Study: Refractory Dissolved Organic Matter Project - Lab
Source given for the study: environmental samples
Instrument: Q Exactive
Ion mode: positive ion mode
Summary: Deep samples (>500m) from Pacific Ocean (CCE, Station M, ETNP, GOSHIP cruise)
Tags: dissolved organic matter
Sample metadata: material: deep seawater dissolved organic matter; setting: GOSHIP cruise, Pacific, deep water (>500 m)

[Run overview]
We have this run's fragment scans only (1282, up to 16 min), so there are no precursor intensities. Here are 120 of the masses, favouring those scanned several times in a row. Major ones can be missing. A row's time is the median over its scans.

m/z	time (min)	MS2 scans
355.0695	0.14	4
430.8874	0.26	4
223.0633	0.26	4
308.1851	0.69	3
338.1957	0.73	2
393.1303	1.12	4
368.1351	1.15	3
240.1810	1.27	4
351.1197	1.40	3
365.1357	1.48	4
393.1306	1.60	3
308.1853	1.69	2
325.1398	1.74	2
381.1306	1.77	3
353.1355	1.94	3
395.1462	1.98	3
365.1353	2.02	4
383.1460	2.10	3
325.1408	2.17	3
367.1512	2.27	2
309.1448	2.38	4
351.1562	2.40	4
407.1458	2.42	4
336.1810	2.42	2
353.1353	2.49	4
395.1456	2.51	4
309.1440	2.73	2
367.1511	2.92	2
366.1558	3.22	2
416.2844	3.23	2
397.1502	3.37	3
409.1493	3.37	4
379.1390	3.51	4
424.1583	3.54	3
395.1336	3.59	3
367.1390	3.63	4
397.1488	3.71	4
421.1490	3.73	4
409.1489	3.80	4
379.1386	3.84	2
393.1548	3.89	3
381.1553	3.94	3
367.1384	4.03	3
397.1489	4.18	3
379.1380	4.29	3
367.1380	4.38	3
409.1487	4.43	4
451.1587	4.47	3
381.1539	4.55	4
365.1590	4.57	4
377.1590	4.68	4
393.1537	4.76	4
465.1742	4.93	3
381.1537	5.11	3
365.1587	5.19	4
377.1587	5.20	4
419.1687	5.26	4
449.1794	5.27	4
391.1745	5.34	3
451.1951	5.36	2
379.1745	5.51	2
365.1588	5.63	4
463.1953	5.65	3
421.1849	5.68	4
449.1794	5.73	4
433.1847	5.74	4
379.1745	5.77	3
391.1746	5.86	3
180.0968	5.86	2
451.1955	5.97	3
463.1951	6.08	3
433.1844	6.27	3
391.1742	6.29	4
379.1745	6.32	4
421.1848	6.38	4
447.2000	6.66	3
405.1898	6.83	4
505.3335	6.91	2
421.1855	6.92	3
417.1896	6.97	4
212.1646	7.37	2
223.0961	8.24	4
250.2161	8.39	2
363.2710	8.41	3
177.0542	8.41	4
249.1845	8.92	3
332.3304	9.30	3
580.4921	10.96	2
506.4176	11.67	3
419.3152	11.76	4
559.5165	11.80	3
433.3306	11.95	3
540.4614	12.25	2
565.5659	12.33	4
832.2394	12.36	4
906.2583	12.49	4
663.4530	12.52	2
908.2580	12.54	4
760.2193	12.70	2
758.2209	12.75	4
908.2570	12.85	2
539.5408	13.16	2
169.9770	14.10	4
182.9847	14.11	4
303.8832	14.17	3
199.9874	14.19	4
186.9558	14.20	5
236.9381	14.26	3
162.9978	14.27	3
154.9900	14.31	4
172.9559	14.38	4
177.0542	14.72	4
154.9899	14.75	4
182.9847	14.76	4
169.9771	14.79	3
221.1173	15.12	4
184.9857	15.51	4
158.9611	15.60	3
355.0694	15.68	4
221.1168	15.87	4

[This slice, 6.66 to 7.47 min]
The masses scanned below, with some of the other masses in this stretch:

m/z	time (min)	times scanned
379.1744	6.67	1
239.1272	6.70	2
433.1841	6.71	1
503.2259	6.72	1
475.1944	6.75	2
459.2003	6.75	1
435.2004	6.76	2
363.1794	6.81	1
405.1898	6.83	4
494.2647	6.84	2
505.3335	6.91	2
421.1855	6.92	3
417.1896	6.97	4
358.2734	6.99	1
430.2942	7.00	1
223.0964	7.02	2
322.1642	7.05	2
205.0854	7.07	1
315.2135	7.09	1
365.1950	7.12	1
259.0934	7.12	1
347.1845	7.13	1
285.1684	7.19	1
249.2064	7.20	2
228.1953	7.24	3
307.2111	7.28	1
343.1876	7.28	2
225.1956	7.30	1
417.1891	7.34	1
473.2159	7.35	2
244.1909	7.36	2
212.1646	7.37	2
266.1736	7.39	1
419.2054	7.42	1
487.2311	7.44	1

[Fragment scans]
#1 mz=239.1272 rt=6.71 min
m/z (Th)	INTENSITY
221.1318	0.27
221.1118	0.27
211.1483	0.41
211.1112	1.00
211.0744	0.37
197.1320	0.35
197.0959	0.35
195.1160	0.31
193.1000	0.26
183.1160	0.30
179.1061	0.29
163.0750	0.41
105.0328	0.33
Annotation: The ion is C13H19O4+. A better scan would help confirm this.

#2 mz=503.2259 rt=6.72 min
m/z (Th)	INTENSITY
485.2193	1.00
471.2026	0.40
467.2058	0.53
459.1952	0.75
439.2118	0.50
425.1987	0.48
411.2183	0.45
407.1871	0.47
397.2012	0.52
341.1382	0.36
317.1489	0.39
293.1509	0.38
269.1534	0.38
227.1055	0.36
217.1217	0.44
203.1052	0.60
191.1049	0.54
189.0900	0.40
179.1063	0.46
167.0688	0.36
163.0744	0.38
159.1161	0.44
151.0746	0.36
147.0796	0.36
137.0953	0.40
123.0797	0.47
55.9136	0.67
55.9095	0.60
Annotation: Ion formula probably C27H35O9+. (p = 0.63).
Annotated peaks:
467.2058 = C27H31O7+ (loss of 2 H2O)
341.1382 = C20H21O5+ (loss of C7H14O4)
269.1534 = C18H21O2+
227.1055 = C15H15O2+
217.1217 = C14H17O2+
203.1052 = C13H15O2+
191.1049 = C12H15O2+
189.0900 = C12H13O2+
179.1063 = C11H15O2+
167.0688 = C9H11O3+
163.0744 = C10H11O2+
159.1161 = C12H15+
151.0746 = C9H11O2+
147.0796 = C10H11O+
137.0953 = C9H13O+
123.0797 = C8H11O+
Ranked candidates for C27H34O9 [M+H]+:
COC(=O)CC1C(C)(C)C2OC34CC2C(=O)C1(C)C3(O)CCC1(C)C(c2ccoc2)OC(=O)CC14O: 0.14
something else: 0.86

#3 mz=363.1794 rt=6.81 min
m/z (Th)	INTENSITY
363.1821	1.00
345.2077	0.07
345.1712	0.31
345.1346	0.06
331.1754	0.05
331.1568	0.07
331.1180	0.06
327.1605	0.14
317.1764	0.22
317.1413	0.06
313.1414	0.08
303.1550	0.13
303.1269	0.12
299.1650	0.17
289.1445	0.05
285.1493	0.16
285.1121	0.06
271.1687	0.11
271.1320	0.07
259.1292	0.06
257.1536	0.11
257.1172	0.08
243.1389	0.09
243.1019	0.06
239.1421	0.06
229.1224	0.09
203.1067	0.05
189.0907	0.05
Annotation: No confident match or formula.

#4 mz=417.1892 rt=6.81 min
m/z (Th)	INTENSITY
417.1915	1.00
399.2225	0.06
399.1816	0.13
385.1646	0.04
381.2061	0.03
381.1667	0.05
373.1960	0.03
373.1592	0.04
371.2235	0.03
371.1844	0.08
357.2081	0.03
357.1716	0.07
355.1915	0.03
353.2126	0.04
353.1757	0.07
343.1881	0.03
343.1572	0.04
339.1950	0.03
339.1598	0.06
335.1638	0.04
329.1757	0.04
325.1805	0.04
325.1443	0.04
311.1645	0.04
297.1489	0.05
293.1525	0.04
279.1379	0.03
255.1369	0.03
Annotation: The ion is C23H29O7+. A better scan would help confirm this.

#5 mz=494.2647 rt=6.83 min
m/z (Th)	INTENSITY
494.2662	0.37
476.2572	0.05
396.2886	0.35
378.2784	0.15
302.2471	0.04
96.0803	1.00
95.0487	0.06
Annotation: Small ions: 96.0803 C6H10N+, 95.0487 C6H7O+.

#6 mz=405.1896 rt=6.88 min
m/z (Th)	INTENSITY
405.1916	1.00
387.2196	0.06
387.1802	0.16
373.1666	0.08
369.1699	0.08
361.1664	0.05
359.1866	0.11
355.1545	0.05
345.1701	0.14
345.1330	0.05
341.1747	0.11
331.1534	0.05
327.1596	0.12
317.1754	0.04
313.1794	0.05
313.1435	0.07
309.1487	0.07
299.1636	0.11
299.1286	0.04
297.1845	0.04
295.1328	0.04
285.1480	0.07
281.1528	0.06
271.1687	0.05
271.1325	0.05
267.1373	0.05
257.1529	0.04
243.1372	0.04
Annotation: Likely formula C22H28O7 ([M+H]+, ion C22H29O7+).

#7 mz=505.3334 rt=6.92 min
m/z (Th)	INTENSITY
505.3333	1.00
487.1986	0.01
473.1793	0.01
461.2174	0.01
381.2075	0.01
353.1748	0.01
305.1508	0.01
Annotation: Ion formula probably C24H50NaO9+. Another ion of the same compound would help confirm this.

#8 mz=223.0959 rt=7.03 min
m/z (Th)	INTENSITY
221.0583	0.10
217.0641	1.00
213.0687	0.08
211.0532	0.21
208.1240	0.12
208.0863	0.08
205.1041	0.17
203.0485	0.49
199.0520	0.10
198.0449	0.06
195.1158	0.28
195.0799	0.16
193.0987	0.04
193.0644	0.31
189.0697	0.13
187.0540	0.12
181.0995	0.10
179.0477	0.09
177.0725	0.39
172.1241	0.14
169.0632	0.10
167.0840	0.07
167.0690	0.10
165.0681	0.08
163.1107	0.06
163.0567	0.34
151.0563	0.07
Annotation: Ion formula probably C12H15O4+. A better scan would help confirm this.

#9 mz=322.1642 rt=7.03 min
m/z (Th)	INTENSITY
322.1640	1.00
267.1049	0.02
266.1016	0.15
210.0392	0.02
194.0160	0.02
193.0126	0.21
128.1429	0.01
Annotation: Likely formula C17H23NO5 ([M+H]+, ion C17H24NO5+). (p = 0.79).
Annotated peaks:
322.1640 = C17H24NO5+ (precursor)
266.1016 = C13H16NO5+ (loss of C4H8)
210.0392 = C9H8NO5+ (loss of C8H16)
193.0126 = C9H5O5+ (loss of C8H19N)
128.1429 = C8H18N+ (loss of C9H6O5)
Ranked candidates for C17H23NO5 [M+H]+:
CCCCN(CCCC)C(=O)c1cc(C(=O)O)cc(C(=O)O)c1 (in silico): 0.16
something else: 0.84

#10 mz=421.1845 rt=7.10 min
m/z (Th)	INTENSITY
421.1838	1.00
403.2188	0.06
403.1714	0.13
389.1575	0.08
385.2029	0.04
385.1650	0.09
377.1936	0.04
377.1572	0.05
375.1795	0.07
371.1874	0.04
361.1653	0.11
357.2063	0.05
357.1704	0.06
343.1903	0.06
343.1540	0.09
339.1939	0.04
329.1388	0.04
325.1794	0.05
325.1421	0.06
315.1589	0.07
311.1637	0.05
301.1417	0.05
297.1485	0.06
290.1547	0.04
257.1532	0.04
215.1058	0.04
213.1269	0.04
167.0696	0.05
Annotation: Likely formula C22H28O8 ([M+H]+, ion C22H29O8+). (p = 0.84).
Annotated peaks:
421.1838 = C22H29O8+ (precursor)
389.1575 = C21H25O7+ (loss of CH4O)
377.1936 = C21H29O6+ (loss of CO2)
377.1572 = C20H25O7+ (loss of C2H4O)
375.1795 = C21H27O6+ (loss of CH2O2)
343.1903 = C21H27O4+ (loss of CH2O4)
325.1794 = C21H25O3+ (loss of CH4O5)
325.1421 = C20H21O4+
315.1589 = C19H23O4+ (loss of C3H6O4)
311.1637 = C20H23O3+ (loss of C2H6O5)
301.1417 = C18H21O4+ (loss of C4H8O4)
297.1485 = C19H21O3+ (loss of C3H8O5)
257.1532 = C17H21O2+ (loss of C5H8O6)
215.1058 = C14H15O2+
213.1269 = C15H17O+
167.0696 = C9H11O3+

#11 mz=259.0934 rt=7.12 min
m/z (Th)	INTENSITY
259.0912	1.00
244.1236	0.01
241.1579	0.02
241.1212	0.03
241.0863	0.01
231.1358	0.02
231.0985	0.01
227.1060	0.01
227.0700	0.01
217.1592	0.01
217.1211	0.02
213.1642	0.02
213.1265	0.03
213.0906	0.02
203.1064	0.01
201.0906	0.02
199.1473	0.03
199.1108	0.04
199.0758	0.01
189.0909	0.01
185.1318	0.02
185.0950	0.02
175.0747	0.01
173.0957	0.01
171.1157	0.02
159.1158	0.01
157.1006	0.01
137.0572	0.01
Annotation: Neutral losses: CO to 231.0985. Small ions: 171.1157 C13H15+, 159.1158 C12H15+, 157.1006 C12H13+.

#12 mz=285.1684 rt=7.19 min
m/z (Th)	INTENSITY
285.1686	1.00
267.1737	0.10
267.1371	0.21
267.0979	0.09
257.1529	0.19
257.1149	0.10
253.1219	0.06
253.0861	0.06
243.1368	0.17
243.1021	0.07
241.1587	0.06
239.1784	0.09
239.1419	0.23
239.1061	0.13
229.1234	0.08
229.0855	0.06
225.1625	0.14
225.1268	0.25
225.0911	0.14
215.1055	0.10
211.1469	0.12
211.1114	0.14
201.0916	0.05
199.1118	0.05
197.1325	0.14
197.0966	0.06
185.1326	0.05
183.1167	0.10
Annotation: Probably not a sample metabolite as such: calcium adduct ion, CaC10H28N3O2Na+. (p = 0.51)

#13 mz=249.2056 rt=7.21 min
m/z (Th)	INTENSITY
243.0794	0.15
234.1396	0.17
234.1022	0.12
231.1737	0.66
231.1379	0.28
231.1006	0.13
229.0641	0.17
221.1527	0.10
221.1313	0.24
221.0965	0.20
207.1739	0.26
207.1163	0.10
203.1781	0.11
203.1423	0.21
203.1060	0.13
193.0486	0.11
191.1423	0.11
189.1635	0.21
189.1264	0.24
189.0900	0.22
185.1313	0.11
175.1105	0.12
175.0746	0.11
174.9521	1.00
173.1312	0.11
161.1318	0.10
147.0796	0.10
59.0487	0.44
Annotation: Ion formula probably C13H29O4+. This spectrum alone may not be enough to confirm it.

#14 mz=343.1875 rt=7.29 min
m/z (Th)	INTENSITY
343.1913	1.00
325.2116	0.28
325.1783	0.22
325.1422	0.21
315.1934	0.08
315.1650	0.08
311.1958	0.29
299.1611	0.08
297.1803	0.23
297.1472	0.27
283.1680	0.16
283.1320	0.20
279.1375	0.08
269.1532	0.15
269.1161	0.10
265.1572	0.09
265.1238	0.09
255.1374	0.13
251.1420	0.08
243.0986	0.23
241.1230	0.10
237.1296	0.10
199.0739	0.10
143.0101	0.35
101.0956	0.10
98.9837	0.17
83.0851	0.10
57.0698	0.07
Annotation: Small ions: 101.0956 C6H13O+, 83.0851 C6H11+, 57.0698 C4H9+.

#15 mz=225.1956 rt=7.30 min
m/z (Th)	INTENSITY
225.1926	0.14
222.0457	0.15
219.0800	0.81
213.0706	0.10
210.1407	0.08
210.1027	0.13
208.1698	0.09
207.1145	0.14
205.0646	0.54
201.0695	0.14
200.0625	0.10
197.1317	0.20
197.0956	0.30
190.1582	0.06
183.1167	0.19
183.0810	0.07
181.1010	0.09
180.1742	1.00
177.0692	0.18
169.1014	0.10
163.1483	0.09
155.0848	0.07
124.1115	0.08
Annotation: The ion is C13H25N2O+. A better scan would help confirm this.

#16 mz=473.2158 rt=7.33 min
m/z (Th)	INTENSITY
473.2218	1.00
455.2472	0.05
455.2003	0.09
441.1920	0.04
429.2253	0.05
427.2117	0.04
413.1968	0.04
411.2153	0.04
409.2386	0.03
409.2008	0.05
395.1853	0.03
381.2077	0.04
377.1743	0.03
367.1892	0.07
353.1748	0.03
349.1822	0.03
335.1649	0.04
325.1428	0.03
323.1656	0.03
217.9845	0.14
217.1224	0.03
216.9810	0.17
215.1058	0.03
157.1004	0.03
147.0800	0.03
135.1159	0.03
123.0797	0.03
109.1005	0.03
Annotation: Neutral losses: CO2 to 429.2253. Small ions: 157.1004 C12H13+, 135.1159 C10H15+, 123.0797 C8H11O+, 109.1005 C8H13+.

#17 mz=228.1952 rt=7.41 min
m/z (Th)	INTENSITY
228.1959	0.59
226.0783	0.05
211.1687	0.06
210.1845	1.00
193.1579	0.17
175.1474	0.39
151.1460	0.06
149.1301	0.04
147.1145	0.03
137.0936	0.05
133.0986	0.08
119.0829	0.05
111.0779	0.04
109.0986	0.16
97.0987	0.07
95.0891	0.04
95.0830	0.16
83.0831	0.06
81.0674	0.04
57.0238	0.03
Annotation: Likely formula C13H25NO2 ([M+H]+, ion C13H26NO2+). A better scan would help confirm this. (p = 0.85).
Annotated peaks:
228.1959 = C13H26NO2+ (precursor)
211.1687 = C13H23O2+ (loss of NH3)
210.1845 = C13H24NO+ (loss of H2O)
193.1579 = C13H21O+ (loss of H2O + NH3)
175.1474 = C13H19+ (loss of 2 H2O + NH3)
Ranked candidates for C13H25NO2 [M+H]+:
13-aminotridec-8-enoic acid, NCCCCC=CCCCCCCC(=O)O: 0.37
something else: 0.63

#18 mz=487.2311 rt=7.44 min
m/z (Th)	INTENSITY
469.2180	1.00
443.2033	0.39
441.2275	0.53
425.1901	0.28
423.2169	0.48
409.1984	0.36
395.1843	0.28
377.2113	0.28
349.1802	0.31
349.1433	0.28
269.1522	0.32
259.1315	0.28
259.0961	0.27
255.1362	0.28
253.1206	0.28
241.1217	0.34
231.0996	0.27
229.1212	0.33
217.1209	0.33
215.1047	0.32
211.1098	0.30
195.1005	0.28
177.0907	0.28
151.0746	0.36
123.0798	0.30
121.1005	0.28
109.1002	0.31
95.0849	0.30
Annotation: Ion formula probably C27H35O8+. (p = 0.81).
Annotated peaks:
443.2033 = C25H31O7+ (loss of C2H4O)
409.1984 = C25H29O5+ (loss of C2H6O3)
395.1843 = C24H27O5+ (loss of C3H8O3)
269.1522 = C18H21O2+
259.1315 = C16H19O3+
259.0961 = C15H15O4+
255.1362 = C17H19O2+
253.1206 = C17H17O2+
241.1217 = C16H17O2+
229.1212 = C15H17O2+
217.1209 = C14H17O2+
195.1005 = C11H15O3+
177.0907 = C11H13O2+
151.0746 = C9H11O2+
123.0798 = C8H11O+
121.1005 = C9H13+
109.1002 = C8H13+
95.0849 = C7H11+
Ranked candidates for C27H34O8 [M+H]+:
6-hydroxyangolensic acid methyl ester, C=C1C2CCC3(C)C(c4ccoc4)OC(=O)CC13OC1CC(=O)C(C)(C)C(C(O)C(=O)OC)C12C: 0.06
Xyloccensin K, COC(=O)CC1C(C)(C)C2OC34CC2C(=O)C1(C)C3CCC1(C)C(c2ccoc2)OC(=O)CC14O: 0.06
something else: 0.88

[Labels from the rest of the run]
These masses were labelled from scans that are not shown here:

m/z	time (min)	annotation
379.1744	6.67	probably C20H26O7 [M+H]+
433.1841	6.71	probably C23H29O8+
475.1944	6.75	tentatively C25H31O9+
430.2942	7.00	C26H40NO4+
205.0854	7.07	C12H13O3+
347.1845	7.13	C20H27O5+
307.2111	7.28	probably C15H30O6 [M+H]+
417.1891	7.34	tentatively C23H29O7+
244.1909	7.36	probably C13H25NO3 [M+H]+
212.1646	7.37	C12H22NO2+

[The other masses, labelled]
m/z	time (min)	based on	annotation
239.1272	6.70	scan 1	probably C13H19O4+
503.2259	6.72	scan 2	tentatively C27H35O9+
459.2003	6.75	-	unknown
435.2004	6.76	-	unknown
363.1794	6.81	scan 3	unknown
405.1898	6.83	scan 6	probably C22H28O7 [M+H]+
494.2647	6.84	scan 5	unknown
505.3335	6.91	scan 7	tentatively C24H50NaO9+
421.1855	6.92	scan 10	probably C22H28O8 [M+H]+
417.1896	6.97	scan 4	probably C23H29O7+
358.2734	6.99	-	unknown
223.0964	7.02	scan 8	tentatively C12H15O4+
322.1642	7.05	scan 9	probably C17H23NO5 [M+H]+
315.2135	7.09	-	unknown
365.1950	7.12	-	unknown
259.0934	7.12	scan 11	unknown
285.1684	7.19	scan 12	probably a calcium adduct ion
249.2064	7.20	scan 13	tentatively C13H29O4+
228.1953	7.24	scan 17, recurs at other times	probably C13H25NO2 [M+H]+ (perhaps background, or a peak's tail)
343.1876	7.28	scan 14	unknown
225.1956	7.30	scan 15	probably C13H25N2O+
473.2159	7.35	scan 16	unknown
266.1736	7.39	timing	probably [M+Na]+ of the molecule that gives 244.1909 (C13H25NO3)
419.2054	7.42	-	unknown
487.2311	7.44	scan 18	tentatively C27H35O8+

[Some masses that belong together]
- At 7.36 min, 2 masses probably come from one molecule, C13H25NO3: 244.1909 [M+H]+ and 266.1736 [M+Na]+.